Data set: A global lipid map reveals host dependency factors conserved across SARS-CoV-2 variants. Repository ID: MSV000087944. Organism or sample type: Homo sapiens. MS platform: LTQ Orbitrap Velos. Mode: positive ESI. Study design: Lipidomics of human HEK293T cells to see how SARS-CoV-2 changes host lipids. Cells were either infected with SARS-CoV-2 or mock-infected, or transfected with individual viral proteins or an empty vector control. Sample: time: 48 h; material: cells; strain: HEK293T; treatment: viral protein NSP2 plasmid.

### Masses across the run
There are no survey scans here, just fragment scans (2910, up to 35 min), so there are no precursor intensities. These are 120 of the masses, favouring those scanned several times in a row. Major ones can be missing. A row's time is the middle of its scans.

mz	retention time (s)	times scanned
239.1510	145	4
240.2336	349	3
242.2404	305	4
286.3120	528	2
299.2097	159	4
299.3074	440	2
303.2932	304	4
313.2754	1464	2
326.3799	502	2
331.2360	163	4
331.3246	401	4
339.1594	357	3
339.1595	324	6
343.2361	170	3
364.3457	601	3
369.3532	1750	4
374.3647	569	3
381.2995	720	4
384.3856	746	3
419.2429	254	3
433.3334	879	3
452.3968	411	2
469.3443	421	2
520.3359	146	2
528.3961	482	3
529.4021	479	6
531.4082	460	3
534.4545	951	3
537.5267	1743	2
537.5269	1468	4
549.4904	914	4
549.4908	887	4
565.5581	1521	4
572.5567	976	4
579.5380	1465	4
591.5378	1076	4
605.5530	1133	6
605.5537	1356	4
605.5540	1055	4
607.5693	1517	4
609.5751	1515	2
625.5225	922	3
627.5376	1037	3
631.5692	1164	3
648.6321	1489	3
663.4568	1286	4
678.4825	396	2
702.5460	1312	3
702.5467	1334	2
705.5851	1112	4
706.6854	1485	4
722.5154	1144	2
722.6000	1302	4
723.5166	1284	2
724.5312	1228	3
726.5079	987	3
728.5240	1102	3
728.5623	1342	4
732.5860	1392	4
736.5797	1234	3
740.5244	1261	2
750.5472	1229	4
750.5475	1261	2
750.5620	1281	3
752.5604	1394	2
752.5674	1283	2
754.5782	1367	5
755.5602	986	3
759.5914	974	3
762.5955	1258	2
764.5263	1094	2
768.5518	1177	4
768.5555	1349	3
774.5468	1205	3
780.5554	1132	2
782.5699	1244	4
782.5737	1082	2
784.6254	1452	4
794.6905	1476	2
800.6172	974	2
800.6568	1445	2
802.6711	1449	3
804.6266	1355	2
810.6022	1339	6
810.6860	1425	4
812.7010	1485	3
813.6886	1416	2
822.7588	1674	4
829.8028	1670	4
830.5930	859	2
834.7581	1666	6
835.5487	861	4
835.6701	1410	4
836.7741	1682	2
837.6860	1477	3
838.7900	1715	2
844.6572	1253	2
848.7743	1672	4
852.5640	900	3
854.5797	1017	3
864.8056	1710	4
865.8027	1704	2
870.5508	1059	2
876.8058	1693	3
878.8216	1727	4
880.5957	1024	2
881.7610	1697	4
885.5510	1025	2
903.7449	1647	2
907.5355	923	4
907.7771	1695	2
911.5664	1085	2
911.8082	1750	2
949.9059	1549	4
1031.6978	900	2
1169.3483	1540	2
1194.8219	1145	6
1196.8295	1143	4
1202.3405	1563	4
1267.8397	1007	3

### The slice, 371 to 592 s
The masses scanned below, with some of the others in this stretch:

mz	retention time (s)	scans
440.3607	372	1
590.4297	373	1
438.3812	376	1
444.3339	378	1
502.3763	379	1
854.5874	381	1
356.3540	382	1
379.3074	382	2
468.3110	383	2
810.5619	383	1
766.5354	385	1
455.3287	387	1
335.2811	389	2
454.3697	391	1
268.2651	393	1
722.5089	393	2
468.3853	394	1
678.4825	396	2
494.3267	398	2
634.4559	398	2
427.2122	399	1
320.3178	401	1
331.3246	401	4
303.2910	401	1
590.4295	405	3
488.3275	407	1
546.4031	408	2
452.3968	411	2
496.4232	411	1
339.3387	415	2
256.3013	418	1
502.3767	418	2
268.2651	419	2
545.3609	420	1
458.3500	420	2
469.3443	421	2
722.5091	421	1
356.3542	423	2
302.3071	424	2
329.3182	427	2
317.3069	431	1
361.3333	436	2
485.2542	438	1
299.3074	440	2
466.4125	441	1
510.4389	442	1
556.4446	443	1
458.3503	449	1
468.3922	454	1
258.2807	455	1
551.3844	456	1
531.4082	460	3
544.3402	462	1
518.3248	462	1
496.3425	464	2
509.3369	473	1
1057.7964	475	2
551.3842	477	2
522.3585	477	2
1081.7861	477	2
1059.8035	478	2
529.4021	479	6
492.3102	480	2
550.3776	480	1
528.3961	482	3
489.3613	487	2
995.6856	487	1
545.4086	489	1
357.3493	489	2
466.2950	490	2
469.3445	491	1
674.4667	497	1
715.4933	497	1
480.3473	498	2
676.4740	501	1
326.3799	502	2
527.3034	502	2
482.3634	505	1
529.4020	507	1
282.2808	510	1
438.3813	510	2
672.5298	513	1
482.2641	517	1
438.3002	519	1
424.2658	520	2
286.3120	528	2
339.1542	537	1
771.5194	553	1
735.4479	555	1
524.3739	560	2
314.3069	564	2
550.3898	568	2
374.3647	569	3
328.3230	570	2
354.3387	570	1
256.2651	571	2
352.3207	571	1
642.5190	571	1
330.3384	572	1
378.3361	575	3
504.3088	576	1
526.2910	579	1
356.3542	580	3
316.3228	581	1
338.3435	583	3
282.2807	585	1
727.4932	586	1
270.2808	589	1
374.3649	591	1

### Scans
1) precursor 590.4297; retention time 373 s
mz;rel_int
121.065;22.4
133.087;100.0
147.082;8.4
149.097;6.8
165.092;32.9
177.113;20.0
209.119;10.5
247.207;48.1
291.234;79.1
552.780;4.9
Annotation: Tentatively CCCCCCCCCc1ccc(OCCOCCOCCOCCOCCOCCOCCOCCO)cc1 or a related isomer (C31H56O9, [M+NH4]+).
Chance of each structure for C31H56O9 [M+NH4]+: CCCCCCCCCc1ccc(OCCOCCOCCOCCOCCOCCOCCOCCO)cc1 0.29; CCC(C)CCC(CC)c1ccc(OCCOCCOCCOCCOCCOCCOCCOCCO)cc1 0.04; CCCCCCC(C)(C)c1ccc(OCCOCCOCCOCCOCCOCCOCCOCCO)cc1 0.04; CCCCC(CCCC)c1ccc(OCCOCCOCCOCCOCCOCCOCCOCCO)cc1 0.03; not listed 0.60
Peak formulas, by exact mass: 121.065 C8H9O+; 147.082 C10H11O+; 149.097 C10H13O+; 165.092 C10H13O2+; 209.119 C12H17O3+; 247.207 C17H27O+; 291.234 C19H31O2+

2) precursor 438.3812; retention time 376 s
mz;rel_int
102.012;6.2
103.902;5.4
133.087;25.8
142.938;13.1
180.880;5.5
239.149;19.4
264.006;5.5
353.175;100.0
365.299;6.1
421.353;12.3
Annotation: Best ion formula, uncertain: C23H52NO6+. Some main peaks are unassigned, so the spectrum may be mixed.

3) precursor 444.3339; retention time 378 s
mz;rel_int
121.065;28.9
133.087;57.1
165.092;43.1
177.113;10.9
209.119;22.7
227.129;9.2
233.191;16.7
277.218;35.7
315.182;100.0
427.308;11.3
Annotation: Likely CC(C)(C)CC(C)(C)c1ccc(OCCOCCOCCOCCOCCO)cc1 (C24H42O6, [M+NH4]+). Likely class: Benzene and substituted derivatives.
Chance of each structure for C24H42O6 [M+NH4]+: CC(C)(C)CC(C)(C)c1ccc(OCCOCCOCCOCCOCCO)cc1 0.71; CCCCCC(C)(C)c1ccc(OCCOCCOCCOCCOCCO)cc1 0.04; not listed 0.25
Peak formulas, by exact mass: 121.065 C8H9O+; 165.092 C10H13O2+; 209.119 C12H17O3+; 227.129 C12H19O4+; 233.191 C16H25O+ (piece *CCOc1ccc(C(C)(C)CC(C)(C)C)cc1); 315.182 C16H27O6+ (piece *c1ccc(OCCOCCOCCOCCOCCO)cc1); 427.308 C24H43O6+

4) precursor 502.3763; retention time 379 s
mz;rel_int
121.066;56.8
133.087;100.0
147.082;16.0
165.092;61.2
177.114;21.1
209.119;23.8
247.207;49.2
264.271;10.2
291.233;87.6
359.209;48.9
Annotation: Tentatively CCCCCCCCCc1ccc(OCCOCCOCCOCCOCCOCCO)cc1 or a related isomer (C27H48O7, [M+NH4]+). Likely class: Benzene and substituted derivatives.
Chance of each structure for C27H48O7 [M+NH4]+: CCCCCCCCCc1ccc(OCCOCCOCCOCCOCCOCCO)cc1 0.37; CCCCCCC(C)(C)c1ccc(OCCOCCOCCOCCOCCOCCO)cc1 0.29; CCC(C)CCC(CC)c1ccc(OCCOCCOCCOCCOCCOCCO)cc1 0.04; not listed 0.30
Peak formulas, by exact mass: 121.066 C8H9O+; 147.082 C10H11O+; 165.092 C10H13O2+; 209.119 C12H17O3+; 247.207 C17H27O+; 359.209 C18H31O7+

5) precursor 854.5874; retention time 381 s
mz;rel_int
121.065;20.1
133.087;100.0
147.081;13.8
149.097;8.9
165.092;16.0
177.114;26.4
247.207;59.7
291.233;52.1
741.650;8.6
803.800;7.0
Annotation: Tentatively CCCCCCCCCc1ccc(OCCOCCOCCOCCOCCOCCOCCOCCOCCOCCOCCOCCOCCOCCO)cc1 or a related isomer (C43H80O15, [M+NH4]+).
Chance of each structure for C43H80O15 [M+NH4]+: CCCCCCCCCc1ccc(OCCOCCOCCOCCOCCOCCOCCOCCOCCOCCOCCOCCOCCOCCO)cc1 0.22; CCC(C)CCC(CC)c1ccc(OCCOCCOCCOCCOCCOCCOCCOCCOCCOCCOCCOCCOCCOCCO)cc1 0.04; CCCCCCC(C)(C)c1ccc(OCCOCCOCCOCCOCCOCCOCCOCCOCCOCCOCCOCCOCCOCCO)cc1 0.03; not listed 0.71
Peak formulas, by exact mass: 121.065 C8H9O+; 133.087 C6H13O3+; 147.081 C10H11O+; 149.097 C10H13O+; 165.092 C10H13O2+; 247.207 C17H27O+; 291.233 C19H31O2+

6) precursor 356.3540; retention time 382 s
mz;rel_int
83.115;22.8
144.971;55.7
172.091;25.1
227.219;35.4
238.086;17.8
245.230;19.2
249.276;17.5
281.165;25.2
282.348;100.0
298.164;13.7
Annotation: Best ion formula, uncertain: C22H46NO2+. Some main peaks are unassigned, so the spectrum may be mixed.

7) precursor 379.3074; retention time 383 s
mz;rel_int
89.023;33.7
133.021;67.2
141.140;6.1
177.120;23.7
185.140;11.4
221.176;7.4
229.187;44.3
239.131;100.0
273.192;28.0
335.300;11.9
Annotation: Composition C20H43O6+; not identified further. A better scan would help confirm this. Some main peaks are unassigned, so the spectrum may be mixed.

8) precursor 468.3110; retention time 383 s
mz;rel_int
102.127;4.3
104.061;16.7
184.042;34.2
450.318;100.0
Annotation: Best ion formula, uncertain: C22H47NO7P+. Some main peaks are unassigned, so the spectrum may be mixed.

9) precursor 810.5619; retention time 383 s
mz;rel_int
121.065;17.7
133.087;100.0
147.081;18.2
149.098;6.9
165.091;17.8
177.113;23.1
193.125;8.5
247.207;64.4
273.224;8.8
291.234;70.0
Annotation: Tentatively CCCCCCCCCc1ccc(OCCOCCOCCOCCOCCOCCOCCOCCOCCOCCOCCOCCOCCO)cc1 or a related isomer (C41H76O14, [M+NH4]+). Likely class: Phenol ethers.
Chance of each structure for C41H76O14 [M+NH4]+: CCCCCCCCCc1ccc(OCCOCCOCCOCCOCCOCCOCCOCCOCCOCCOCCOCCOCCO)cc1 0.38; CCC(C)CCC(CC)c1ccc(OCCOCCOCCOCCOCCOCCOCCOCCOCCOCCOCCOCCOCCO)cc1 0.06; CCCCCCC(C)(C)c1ccc(OCCOCCOCCOCCOCCOCCOCCOCCOCCOCCOCCOCCOCCO)cc1 0.05; CCCCCC(C)(CC)c1ccc(OCCOCCOCCOCCOCCOCCOCCOCCOCCOCCOCCOCCOCCO)cc1 0.04; not listed 0.47
Peak formulas, by exact mass: 121.065 C8H9O+; 133.087 C6H13O3+; 147.081 C10H11O+; 149.098 C10H13O+; 165.091 C10H13O2+; 177.113 C8H17O4+; 247.207 C17H27O+; 273.224 C19H29O+; 291.234 C19H31O2+

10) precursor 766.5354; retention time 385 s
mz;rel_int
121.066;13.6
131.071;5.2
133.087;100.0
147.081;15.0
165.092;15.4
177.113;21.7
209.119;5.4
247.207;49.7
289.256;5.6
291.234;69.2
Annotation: Tentatively CCCCCCCCCc1ccc(OCCOCCOCCOCCOCCOCCOCCOCCOCCOCCOCCOCCO)cc1 or a related isomer (C39H72O13, [M+NH4]+). Likely class: Phenol ethers.
Chance of each structure for C39H72O13 [M+NH4]+: CCCCCCCCCc1ccc(OCCOCCOCCOCCOCCOCCOCCOCCOCCOCCOCCOCCO)cc1 0.36; CCC(C)CCC(CC)c1ccc(OCCOCCOCCOCCOCCOCCOCCOCCOCCOCCOCCOCCO)cc1 0.04; CCCCCCC(C)(C)c1ccc(OCCOCCOCCOCCOCCOCCOCCOCCOCCOCCOCCOCCO)cc1 0.03; not listed 0.57
Peak formulas, by exact mass: 121.066 C8H9O+; 131.071 C6H11O3+; 133.087 C6H13O3+; 147.081 C10H11O+; 165.092 C10H13O2+; 177.113 C8H17O4+; 209.119 C12H17O3+; 247.207 C17H27O+; 291.234 C19H31O2+

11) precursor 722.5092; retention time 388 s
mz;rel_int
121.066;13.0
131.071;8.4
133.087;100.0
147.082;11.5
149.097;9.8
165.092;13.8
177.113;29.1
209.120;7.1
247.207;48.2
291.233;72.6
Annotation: Tentatively CCCCCCCCCc1ccc(OCCOCCOCCOCCOCCOCCOCCOCCOCCOCCOCCO)cc1 or a related isomer (C37H68O12, [M+NH4]+). Likely class: Phenol ethers.
Chance of each structure for C37H68O12 [M+NH4]+: CCCCCCCCCc1ccc(OCCOCCOCCOCCOCCOCCOCCOCCOCCOCCOCCO)cc1 0.39; CCCCCCC(C)(C)c1ccc(OCCOCCOCCOCCOCCOCCOCCOCCOCCOCCOCCO)cc1 0.05; CCC(C)CCC(CC)c1ccc(OCCOCCOCCOCCOCCOCCOCCOCCOCCOCCOCCO)cc1 0.05; CCCCCC(C)(CC)c1ccc(OCCOCCOCCOCCOCCOCCOCCOCCOCCOCCOCCO)cc1 0.04; not listed 0.47
Peak formulas, by exact mass: 121.066 C8H9O+; 131.071 C6H11O3+; 133.087 C6H13O3+; 147.082 C10H11O+; 149.097 C10H13O+; 165.092 C10H13O2+; 177.113 C8H17O4+; 247.207 C17H27O+; 291.233 C19H31O2+

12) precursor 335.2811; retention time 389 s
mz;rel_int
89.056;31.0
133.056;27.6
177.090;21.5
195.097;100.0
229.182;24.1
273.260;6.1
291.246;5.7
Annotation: Composition C18H39O5+; not identified further. A better scan would help confirm this. Some main peaks are unassigned, so the spectrum may be mixed.

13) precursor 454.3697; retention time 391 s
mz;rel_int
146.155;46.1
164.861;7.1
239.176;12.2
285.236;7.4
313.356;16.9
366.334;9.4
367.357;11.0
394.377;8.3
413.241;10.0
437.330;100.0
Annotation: Best ion formula, uncertain: C30H48NO2+. A better scan would help confirm this.

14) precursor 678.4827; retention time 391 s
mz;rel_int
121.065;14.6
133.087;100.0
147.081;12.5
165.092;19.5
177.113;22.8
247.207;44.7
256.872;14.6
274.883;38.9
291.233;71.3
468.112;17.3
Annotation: Tentatively CCCCCCCCCc1ccc(OCCOCCOCCOCCOCCOCCOCCOCCOCCOCCO)cc1 or a related isomer (C35H64O11, [M+NH4]+). Likely class: Phenol ethers.
Chance of each structure for C35H64O11 [M+NH4]+: CCCCCCCCCc1ccc(OCCOCCOCCOCCOCCOCCOCCOCCOCCOCCO)cc1 0.34; CC(C)CC(C)CC(C)c1ccc(OCCOCCOCCOCCOCCOCCOCCOCCOCCOCCO)cc1 0.06; CCC(C)CCC(CC)c1ccc(OCCOCCOCCOCCOCCOCCOCCOCCOCCOCCO)cc1 0.06; CCCCCCC(C)(C)c1ccc(OCCOCCOCCOCCOCCOCCOCCOCCOCCOCCO)cc1 0.04; CC(C)CCCCCCc1ccc(OCCOCCOCCOCCOCCOCCOCCOCCOCCOCCO)cc1 0.03; not listed 0.47
Peak formulas, by exact mass: 121.065 C8H9O+; 133.087 C6H13O3+; 147.081 C10H11O+; 165.092 C10H13O2+; 177.113 C8H17O4+; 247.207 C17H27O+; 291.233 C19H31O2+

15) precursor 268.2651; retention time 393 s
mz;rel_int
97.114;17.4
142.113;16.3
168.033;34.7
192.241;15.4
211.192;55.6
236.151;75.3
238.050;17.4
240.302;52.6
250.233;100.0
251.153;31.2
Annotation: Best ion formula, uncertain: C17H34NO+. A better scan would help confirm this. Some main peaks are unassigned, so the spectrum may be mixed.

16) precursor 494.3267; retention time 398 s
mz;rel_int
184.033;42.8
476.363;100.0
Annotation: Best ion formula, uncertain: C24H49NO7P+. Some main peaks are unassigned, so the spectrum may be mixed.

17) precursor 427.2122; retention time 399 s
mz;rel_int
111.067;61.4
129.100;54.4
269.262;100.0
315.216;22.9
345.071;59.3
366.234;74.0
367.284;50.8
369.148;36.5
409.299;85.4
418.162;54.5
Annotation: Low-mass fragments fit 111.067 C4H7N4+.

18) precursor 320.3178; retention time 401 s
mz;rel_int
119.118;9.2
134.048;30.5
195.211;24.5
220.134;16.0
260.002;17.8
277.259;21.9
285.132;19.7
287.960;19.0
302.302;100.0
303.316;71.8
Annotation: Best ion formula, uncertain: C18H42NO3+. Another ion of the same compound would help confirm this. Some main peaks are unassigned, so the spectrum may be mixed.

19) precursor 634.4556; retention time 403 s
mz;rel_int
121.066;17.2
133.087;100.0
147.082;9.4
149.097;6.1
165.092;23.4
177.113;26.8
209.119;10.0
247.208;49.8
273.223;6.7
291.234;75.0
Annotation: [M+NH4]+ of C33H60O10; best candidate, uncertain: Nonoxynol-9, CCCCCCCCCc1ccc(OCCOCCOCCOCCOCCOCCOCCOCCOCCO)cc1. Likely class: Phenol ethers.
Chance of each structure for C33H60O10 [M+NH4]+: Nonoxynol-9, CCCCCCCCCc1ccc(OCCOCCOCCOCCOCCOCCOCCOCCOCCO)cc1 0.52; CCC(C)CCC(CC)c1ccc(OCCOCCOCCOCCOCCOCCOCCOCCOCCO)cc1 0.07; CCC(C)CC(C)(CC)c1ccc(OCCOCCOCCOCCOCCOCCOCCOCCOCCO)cc1 0.06; CCCCCCC(C)(C)c1ccc(OCCOCCOCCOCCOCCOCCOCCOCCOCCO)cc1 0.05; not listed 0.30
Peak formulas, by exact mass: 121.066 C8H9O+; 133.087 C6H13O3+; 147.082 C10H11O+; 149.097 C10H13O+; 165.092 C10H13O2+; 177.113 C8H17O4+; 209.119 C12H17O3+; 247.208 C17H27O+; 273.223 C19H29O+; 291.234 C19H31O2+

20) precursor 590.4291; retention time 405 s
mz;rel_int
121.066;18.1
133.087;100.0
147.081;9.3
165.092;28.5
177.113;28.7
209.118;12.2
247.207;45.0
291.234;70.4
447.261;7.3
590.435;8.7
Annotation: Tentatively CCCCCCCCCc1ccc(OCCOCCOCCOCCOCCOCCOCCOCCO)cc1 or a related isomer (C31H56O9, [M+NH4]+).
Chance of each structure for C31H56O9 [M+NH4]+: CCCCCCCCCc1ccc(OCCOCCOCCOCCOCCOCCOCCOCCO)cc1 0.32; CCCCCCC(C)(C)c1ccc(OCCOCCOCCOCCOCCOCCOCCOCCO)cc1 0.06; CCC(C)CCC(CC)c1ccc(OCCOCCOCCOCCOCCOCCOCCOCCO)cc1 0.04; CCCCC(CCCC)c1ccc(OCCOCCOCCOCCOCCOCCOCCOCCO)cc1 0.04; CCCCCC(C)(CC)c1ccc(OCCOCCOCCOCCOCCOCCOCCOCCO)cc1 0.03; not listed 0.51
Peak formulas, by exact mass: 121.066 C8H9O+; 147.081 C10H11O+; 165.092 C10H13O2+; 209.118 C12H17O3+; 247.207 C17H27O+; 291.234 C19H31O2+; 447.261 C22H39O9+; 590.435 C31H60NO9+ (precursor)

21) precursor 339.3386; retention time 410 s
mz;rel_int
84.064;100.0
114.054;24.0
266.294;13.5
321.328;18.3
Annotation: Composition C21H43N2O+; not identified further. A better scan would help confirm this. Some main peaks are unassigned, so the spectrum may be mixed.

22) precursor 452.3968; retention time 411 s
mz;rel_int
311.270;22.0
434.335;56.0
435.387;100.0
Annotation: Composition C24H54NO6+; not identified further. A better scan would help confirm this. Some main peaks are unassigned, so the spectrum may be mixed.

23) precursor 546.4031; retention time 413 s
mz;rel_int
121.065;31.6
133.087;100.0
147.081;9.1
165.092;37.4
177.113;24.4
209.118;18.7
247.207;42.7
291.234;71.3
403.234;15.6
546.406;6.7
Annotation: Tentatively CCCCCCCCCc1ccc(OCCOCCOCCOCCOCCOCCOCCO)cc1 or a related isomer (C29H52O8, [M+NH4]+).
Chance of each structure for C29H52O8 [M+NH4]+: CCCCCCCCCc1ccc(OCCOCCOCCOCCOCCOCCOCCO)cc1 0.21; CCCCCCC(C)(C)c1ccc(OCCOCCOCCOCCOCCOCCOCCO)cc1 0.17; not listed 0.62
Peak formulas, by exact mass: 121.065 C8H9O+; 147.081 C10H11O+; 165.092 C10H13O2+; 209.118 C12H17O3+; 247.207 C17H27O+; 291.234 C19H31O2+; 403.234 C20H35O8+; 546.406 C29H56NO8+ (precursor)

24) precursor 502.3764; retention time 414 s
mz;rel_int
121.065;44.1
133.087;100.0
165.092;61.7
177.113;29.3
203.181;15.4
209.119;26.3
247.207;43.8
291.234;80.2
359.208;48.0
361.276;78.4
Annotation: Tentatively CCCCCCCCCc1ccc(OCCOCCOCCOCCOCCOCCO)cc1 or a related isomer (C27H48O7, [M+NH4]+).
Chance of each structure for C27H48O7 [M+NH4]+: CCCCCCCCCc1ccc(OCCOCCOCCOCCOCCOCCO)cc1 0.21; CCCCCCC(C)(C)c1ccc(OCCOCCOCCOCCOCCOCCO)cc1 0.09; not listed 0.70
Peak formulas, by exact mass: 121.065 C8H9O+; 165.092 C10H13O2+; 203.181 C15H23+; 209.119 C12H17O3+; 247.207 C17H27O+; 359.208 C18H31O7+

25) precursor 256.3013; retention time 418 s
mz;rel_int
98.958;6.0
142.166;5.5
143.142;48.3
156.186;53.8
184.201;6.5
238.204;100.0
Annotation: Best ion formula, uncertain: C17H38N+. A better scan would help confirm this. Some main peaks are unassigned, so the spectrum may be mixed.

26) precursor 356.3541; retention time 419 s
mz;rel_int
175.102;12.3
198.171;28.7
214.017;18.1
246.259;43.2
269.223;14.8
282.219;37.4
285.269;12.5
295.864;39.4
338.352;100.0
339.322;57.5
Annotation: Best ion formula, uncertain: C22H46NO2+. Some main peaks are unassigned, so the spectrum may be mixed.

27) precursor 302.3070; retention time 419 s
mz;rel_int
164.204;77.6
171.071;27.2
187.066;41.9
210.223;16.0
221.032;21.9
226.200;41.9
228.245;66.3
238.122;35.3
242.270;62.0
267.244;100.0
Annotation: Composition C18H40NO2+; not identified further. Some main peaks are unassigned, so the spectrum may be mixed.

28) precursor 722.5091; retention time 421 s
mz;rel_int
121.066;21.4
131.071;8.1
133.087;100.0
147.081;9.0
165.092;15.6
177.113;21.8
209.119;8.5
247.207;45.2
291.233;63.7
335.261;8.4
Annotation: Tentatively CCCCCCCCCc1ccc(OCCOCCOCCOCCOCCOCCOCCOCCOCCOCCOCCO)cc1 or a related isomer (C37H68O12, [M+NH4]+). Likely class: Phenol ethers.
Chance of each structure for C37H68O12 [M+NH4]+: CCCCCCCCCc1ccc(OCCOCCOCCOCCOCCOCCOCCOCCOCCOCCOCCO)cc1 0.39; CCCCCCC(C)(C)c1ccc(OCCOCCOCCOCCOCCOCCOCCOCCOCCOCCOCCO)cc1 0.05; CCC(C)CCC(CC)c1ccc(OCCOCCOCCOCCOCCOCCOCCOCCOCCOCCOCCO)cc1 0.05; CCCCCC(C)(CC)c1ccc(OCCOCCOCCOCCOCCOCCOCCOCCOCCOCCOCCO)cc1 0.04; not listed 0.47
Peak formulas, by exact mass: 121.066 C8H9O+; 131.071 C6H11O3+; 133.087 C6H13O3+; 147.081 C10H11O+; 165.092 C10H13O2+; 177.113 C8H17O4+; 209.119 C12H17O3+; 247.207 C17H27O+; 291.233 C19H31O2+; 335.261 C21H35O3+

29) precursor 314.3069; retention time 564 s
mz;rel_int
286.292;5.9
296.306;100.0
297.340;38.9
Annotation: Composition C19H40NO2+; not identified further. Some main peaks are unassigned, so the spectrum may be mixed.

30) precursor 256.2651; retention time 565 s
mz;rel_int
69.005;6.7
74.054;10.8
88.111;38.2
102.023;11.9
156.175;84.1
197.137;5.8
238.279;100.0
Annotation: Best ion formula, uncertain: C16H34NO+. A better scan would help confirm this. Some main peaks are unassigned, so the spectrum may be mixed.

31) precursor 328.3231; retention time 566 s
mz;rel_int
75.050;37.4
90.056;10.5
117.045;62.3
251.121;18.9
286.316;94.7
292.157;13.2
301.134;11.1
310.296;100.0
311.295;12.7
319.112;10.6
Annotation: Best ion formula, uncertain: C20H42NO2+. Some main peaks are unassigned, so the spectrum may be mixed.

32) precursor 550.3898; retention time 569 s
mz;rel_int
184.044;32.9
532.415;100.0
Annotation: Best ion formula, uncertain: C28H57NO7P+. A better scan would help confirm this. Some main peaks are unassigned, so the spectrum may be mixed.

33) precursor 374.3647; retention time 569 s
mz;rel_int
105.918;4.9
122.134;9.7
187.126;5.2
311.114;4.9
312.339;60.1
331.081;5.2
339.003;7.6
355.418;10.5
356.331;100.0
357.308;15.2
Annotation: Best ion formula, uncertain: C22H48NO3+.

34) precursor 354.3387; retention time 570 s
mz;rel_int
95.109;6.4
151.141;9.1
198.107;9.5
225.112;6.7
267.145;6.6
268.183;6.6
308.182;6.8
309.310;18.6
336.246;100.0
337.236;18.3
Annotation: Best ion formula, uncertain: C22H44NO2+. A better scan would help confirm this. Some main peaks are unassigned, so the spectrum may be mixed.

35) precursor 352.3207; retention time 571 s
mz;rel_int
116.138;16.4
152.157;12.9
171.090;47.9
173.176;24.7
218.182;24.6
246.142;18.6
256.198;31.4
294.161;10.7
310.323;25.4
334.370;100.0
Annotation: Best ion formula, uncertain: C20H43NNaO2+. Another ion of the same compound would help confirm this. Some main peaks are unassigned, so the spectrum may be mixed.

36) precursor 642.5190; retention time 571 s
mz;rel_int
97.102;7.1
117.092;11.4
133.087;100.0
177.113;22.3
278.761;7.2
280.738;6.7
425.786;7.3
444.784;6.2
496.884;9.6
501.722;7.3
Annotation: Likely formula C33H68O10 ([M+NH4]+, ion C33H72NO10+). Likely class: Organooxygen compounds. A better scan would help confirm this.
Chance of each structure for C33H68O10 [M+NH4]+: CCCCCCCCCCCCCCCOCCOCCOCCOCCOCCOCCOCCOCCOCCO 0.35; not listed 0.65
Peak formulas, by exact mass: 97.102 C7H13+; 117.092 C6H13O2+; 133.087 C6H13O3+; 177.113 C8H17O4+

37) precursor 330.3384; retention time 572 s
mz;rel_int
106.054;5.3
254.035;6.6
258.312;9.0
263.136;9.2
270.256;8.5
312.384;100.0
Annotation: Best ion formula, uncertain: C20H44NO2+. Some main peaks are unassigned, so the spectrum may be mixed.

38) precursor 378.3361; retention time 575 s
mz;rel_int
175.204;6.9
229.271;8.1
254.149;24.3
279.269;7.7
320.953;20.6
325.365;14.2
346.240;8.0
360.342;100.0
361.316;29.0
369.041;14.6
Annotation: Composition C22H45NNaO2+; not identified further. Another ion of the same compound would help confirm this. Some main peaks are unassigned, so the spectrum may be mixed.

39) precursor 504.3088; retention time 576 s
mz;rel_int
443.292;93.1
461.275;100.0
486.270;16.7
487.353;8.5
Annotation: Best ion formula, uncertain: C23H48NNaO7P+.

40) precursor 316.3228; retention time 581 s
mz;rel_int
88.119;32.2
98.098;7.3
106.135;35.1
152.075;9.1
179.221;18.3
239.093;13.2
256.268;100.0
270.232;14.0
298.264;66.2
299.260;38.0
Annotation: Best ion formula, uncertain: C19H42NO2+. Some main peaks are unassigned, so the spectrum may be mixed.

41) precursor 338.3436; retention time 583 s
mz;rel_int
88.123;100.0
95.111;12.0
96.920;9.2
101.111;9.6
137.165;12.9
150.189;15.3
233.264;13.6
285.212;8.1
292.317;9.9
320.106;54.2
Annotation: Best ion formula, uncertain: C22H44NO+. A better scan would help confirm this. Some main peaks are unassigned, so the spectrum may be mixed.

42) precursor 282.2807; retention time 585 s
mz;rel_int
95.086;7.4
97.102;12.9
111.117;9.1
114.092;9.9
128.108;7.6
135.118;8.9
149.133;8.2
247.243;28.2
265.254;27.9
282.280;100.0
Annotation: Tentatively the lipid FA 18:1 amide (C18H35NO, [M+H]+).
Peak formulas, by exact mass: 95.086 C7H11+; 97.102 C7H13+; 111.117 C8H15+; 114.092 C6H12NO+; 128.108 C7H14NO+; 135.118 C10H15+; 149.133 C11H17+; 247.243 C18H31+; 265.254 C18H33O+; 282.280 C18H36NO+ (precursor)

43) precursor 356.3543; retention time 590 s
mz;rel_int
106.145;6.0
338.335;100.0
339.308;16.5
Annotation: Best ion formula, uncertain: C22H46NO2+. Some main peaks are unassigned, so the spectrum may be mixed.

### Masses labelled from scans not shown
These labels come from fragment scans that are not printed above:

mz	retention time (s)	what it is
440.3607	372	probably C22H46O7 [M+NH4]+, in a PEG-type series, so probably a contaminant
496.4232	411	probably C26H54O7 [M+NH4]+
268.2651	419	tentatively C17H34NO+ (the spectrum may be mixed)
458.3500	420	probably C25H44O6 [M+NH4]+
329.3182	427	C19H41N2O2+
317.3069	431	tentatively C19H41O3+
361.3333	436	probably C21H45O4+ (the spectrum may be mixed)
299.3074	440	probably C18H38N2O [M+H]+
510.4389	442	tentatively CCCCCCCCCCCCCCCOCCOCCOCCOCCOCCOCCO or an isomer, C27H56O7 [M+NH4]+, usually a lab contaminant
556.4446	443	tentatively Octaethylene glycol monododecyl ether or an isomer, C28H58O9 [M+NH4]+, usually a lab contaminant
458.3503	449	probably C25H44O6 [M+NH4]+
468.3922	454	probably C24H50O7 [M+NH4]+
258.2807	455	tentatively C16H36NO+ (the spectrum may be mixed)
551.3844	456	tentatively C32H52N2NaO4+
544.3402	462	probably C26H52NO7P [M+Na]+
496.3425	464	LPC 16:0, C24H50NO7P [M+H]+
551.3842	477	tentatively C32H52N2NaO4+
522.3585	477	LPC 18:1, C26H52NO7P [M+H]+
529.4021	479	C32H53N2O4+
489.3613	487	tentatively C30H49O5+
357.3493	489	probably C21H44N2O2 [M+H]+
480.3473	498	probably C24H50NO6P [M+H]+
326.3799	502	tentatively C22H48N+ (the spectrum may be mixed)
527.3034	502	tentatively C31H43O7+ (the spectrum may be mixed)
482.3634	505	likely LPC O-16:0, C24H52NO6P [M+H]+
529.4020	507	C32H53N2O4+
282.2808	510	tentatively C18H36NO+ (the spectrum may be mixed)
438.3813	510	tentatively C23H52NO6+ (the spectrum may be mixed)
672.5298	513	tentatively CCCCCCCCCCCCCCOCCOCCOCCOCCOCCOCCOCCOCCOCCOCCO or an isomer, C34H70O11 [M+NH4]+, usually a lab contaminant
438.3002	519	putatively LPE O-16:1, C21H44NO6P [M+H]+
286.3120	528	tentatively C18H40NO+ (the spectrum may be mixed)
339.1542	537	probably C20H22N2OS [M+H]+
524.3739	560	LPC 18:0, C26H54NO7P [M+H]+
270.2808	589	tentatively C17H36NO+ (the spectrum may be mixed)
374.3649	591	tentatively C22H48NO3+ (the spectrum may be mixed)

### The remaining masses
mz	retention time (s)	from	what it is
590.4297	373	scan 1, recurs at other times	tentatively CCCCCCCCCc1ccc(OCCOCCOCCOCCOCCOCCOCCOCCO)cc1 or an isomer, C31H56O9 [M+NH4]+, usually a lab contaminant (perhaps background, or a peak's tail)
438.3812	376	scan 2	tentatively C23H52NO6+ (the spectrum may be mixed)
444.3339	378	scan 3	likely CC(C)(C)CC(C)(C)c1ccc(OCCOCCOCCOCCOCCO)cc1, C24H42O6 [M+NH4]+, usually a lab contaminant
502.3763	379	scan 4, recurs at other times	tentatively CCCCCCCCCc1ccc(OCCOCCOCCOCCOCCOCCO)cc1 or an isomer, C27H48O7 [M+NH4]+, usually a lab contaminant (perhaps background, or a peak's tail)
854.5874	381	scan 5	tentatively CCCCCCCCCc1ccc(OCCOCCOCCOCCOCCOCCOCCOCCOCCOCCOCCOCCOCCOCCO)cc1 or an isomer, C43H80O15 [M+NH4]+, usually a lab contaminant
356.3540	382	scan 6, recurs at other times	tentatively C22H46NO2+ (the spectrum may be mixed) (perhaps background, or a peak's tail)
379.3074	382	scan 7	probably C20H43O6+ (the spectrum may be mixed)
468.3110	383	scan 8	tentatively C22H47NO7P+ (the spectrum may be mixed)
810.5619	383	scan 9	tentatively CCCCCCCCCc1ccc(OCCOCCOCCOCCOCCOCCOCCOCCOCCOCCOCCOCCOCCO)cc1 or an isomer, C41H76O14 [M+NH4]+, usually a lab contaminant
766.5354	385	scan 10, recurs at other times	tentatively CCCCCCCCCc1ccc(OCCOCCOCCOCCOCCOCCOCCOCCOCCOCCOCCOCCO)cc1 or an isomer, C39H72O13 [M+NH4]+, usually a lab contaminant (perhaps background, or a peak's tail)
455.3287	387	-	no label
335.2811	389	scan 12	probably C18H39O5+ (the spectrum may be mixed)
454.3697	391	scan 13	tentatively C30H48NO2+
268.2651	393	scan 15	tentatively C17H34NO+ (the spectrum may be mixed)
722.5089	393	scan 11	tentatively CCCCCCCCCc1ccc(OCCOCCOCCOCCOCCOCCOCCOCCOCCOCCOCCO)cc1 or an isomer, C37H68O12 [M+NH4]+, usually a lab contaminant
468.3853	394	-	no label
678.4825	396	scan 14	tentatively CCCCCCCCCc1ccc(OCCOCCOCCOCCOCCOCCOCCOCCOCCOCCO)cc1 or an isomer, C35H64O11 [M+NH4]+, usually a lab contaminant
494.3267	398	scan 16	tentatively C24H49NO7P+ (the spectrum may be mixed)
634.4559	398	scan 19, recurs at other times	tentatively Nonoxynol-9, C33H60O10 [M+NH4]+, usually a lab contaminant (perhaps background, or a peak's tail)
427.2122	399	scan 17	no label
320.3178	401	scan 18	tentatively C18H42NO3+ (the spectrum may be mixed)
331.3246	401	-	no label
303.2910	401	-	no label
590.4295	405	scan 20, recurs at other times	tentatively CCCCCCCCCc1ccc(OCCOCCOCCOCCOCCOCCOCCOCCO)cc1 or an isomer, C31H56O9 [M+NH4]+, usually a lab contaminant (perhaps background, or a peak's tail)
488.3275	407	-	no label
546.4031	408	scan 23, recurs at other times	tentatively CCCCCCCCCc1ccc(OCCOCCOCCOCCOCCOCCOCCO)cc1 or an isomer, C29H52O8 [M+NH4]+, usually a lab contaminant (perhaps background, or a peak's tail)
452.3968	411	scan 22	probably C24H54NO6+ (the spectrum may be mixed)
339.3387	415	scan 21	probably C21H43N2O+ (the spectrum may be mixed)
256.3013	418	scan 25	tentatively C17H38N+ (the spectrum may be mixed)
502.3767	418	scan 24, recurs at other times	tentatively CCCCCCCCCc1ccc(OCCOCCOCCOCCOCCOCCO)cc1 or an isomer, C27H48O7 [M+NH4]+, usually a lab contaminant (perhaps background, or a peak's tail)
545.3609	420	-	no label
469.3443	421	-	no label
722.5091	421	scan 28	tentatively CCCCCCCCCc1ccc(OCCOCCOCCOCCOCCOCCOCCOCCOCCOCCOCCO)cc1 or an isomer, C37H68O12 [M+NH4]+, usually a lab contaminant
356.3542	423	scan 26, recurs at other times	tentatively C22H46NO2+ (the spectrum may be mixed) (perhaps background, or a peak's tail)
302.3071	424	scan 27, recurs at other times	probably C18H40NO2+ (the spectrum may be mixed) (perhaps background, or a peak's tail)
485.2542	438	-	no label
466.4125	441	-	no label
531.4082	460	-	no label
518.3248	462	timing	probably [M+Na]+ of the molecule that gives 496.3425 (LPC 16:0)
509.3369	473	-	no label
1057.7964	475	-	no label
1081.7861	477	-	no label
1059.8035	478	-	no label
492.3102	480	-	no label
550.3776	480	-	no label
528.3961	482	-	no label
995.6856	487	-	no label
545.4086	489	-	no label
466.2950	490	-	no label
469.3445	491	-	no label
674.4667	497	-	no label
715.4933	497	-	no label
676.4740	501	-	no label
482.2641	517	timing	probably [M+2Na-H]+ of the molecule that gives 438.3002 (putatively LPE O-16:1)
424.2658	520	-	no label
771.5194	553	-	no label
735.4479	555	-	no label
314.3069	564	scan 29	probably C19H40NO2+ (the spectrum may be mixed)
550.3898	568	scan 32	tentatively C28H57NO7P+ (the spectrum may be mixed)
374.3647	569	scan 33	tentatively C22H48NO3+
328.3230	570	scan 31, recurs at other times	tentatively C20H42NO2+ (the spectrum may be mixed) (perhaps background, or a peak's tail)
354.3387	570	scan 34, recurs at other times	tentatively C22H44NO2+ (the spectrum may be mixed) (perhaps background, or a peak's tail)
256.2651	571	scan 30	tentatively C16H34NO+ (the spectrum may be mixed)
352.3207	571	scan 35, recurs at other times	tentatively C20H43NNaO2+ (the spectrum may be mixed) (perhaps background, or a peak's tail)
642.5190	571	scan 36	probably C33H68O10 [M+NH4]+
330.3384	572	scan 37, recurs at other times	tentatively C20H44NO2+ (the spectrum may be mixed) (perhaps background, or a peak's tail)
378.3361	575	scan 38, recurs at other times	probably C22H45NNaO2+ (the spectrum may be mixed) (perhaps background, or a peak's tail)
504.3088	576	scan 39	tentatively C23H48NNaO7P+
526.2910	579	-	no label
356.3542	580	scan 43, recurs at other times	tentatively C22H46NO2+ (the spectrum may be mixed) (perhaps background, or a peak's tail)
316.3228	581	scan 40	tentatively C19H42NO2+ (the spectrum may be mixed)
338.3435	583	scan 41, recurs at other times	tentatively C22H44NO+ (the spectrum may be mixed) (perhaps background, or a peak's tail)
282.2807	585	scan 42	tentatively FA 18:1 amide, C18H35NO [M+H]+, usually a lab contaminant
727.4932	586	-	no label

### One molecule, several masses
- At 464 s, 2 masses probably come from one molecule, LPC 16:0 (C24H50NO7P): 496.3425 [M+H]+ and 518.3248 [M+Na]+.
- At 519 s, 2 masses probably come from one molecule, putatively LPE O-16:1 (C21H44NO6P): 438.3002 [M+H]+ and 482.2641 [M+2Na-H]+.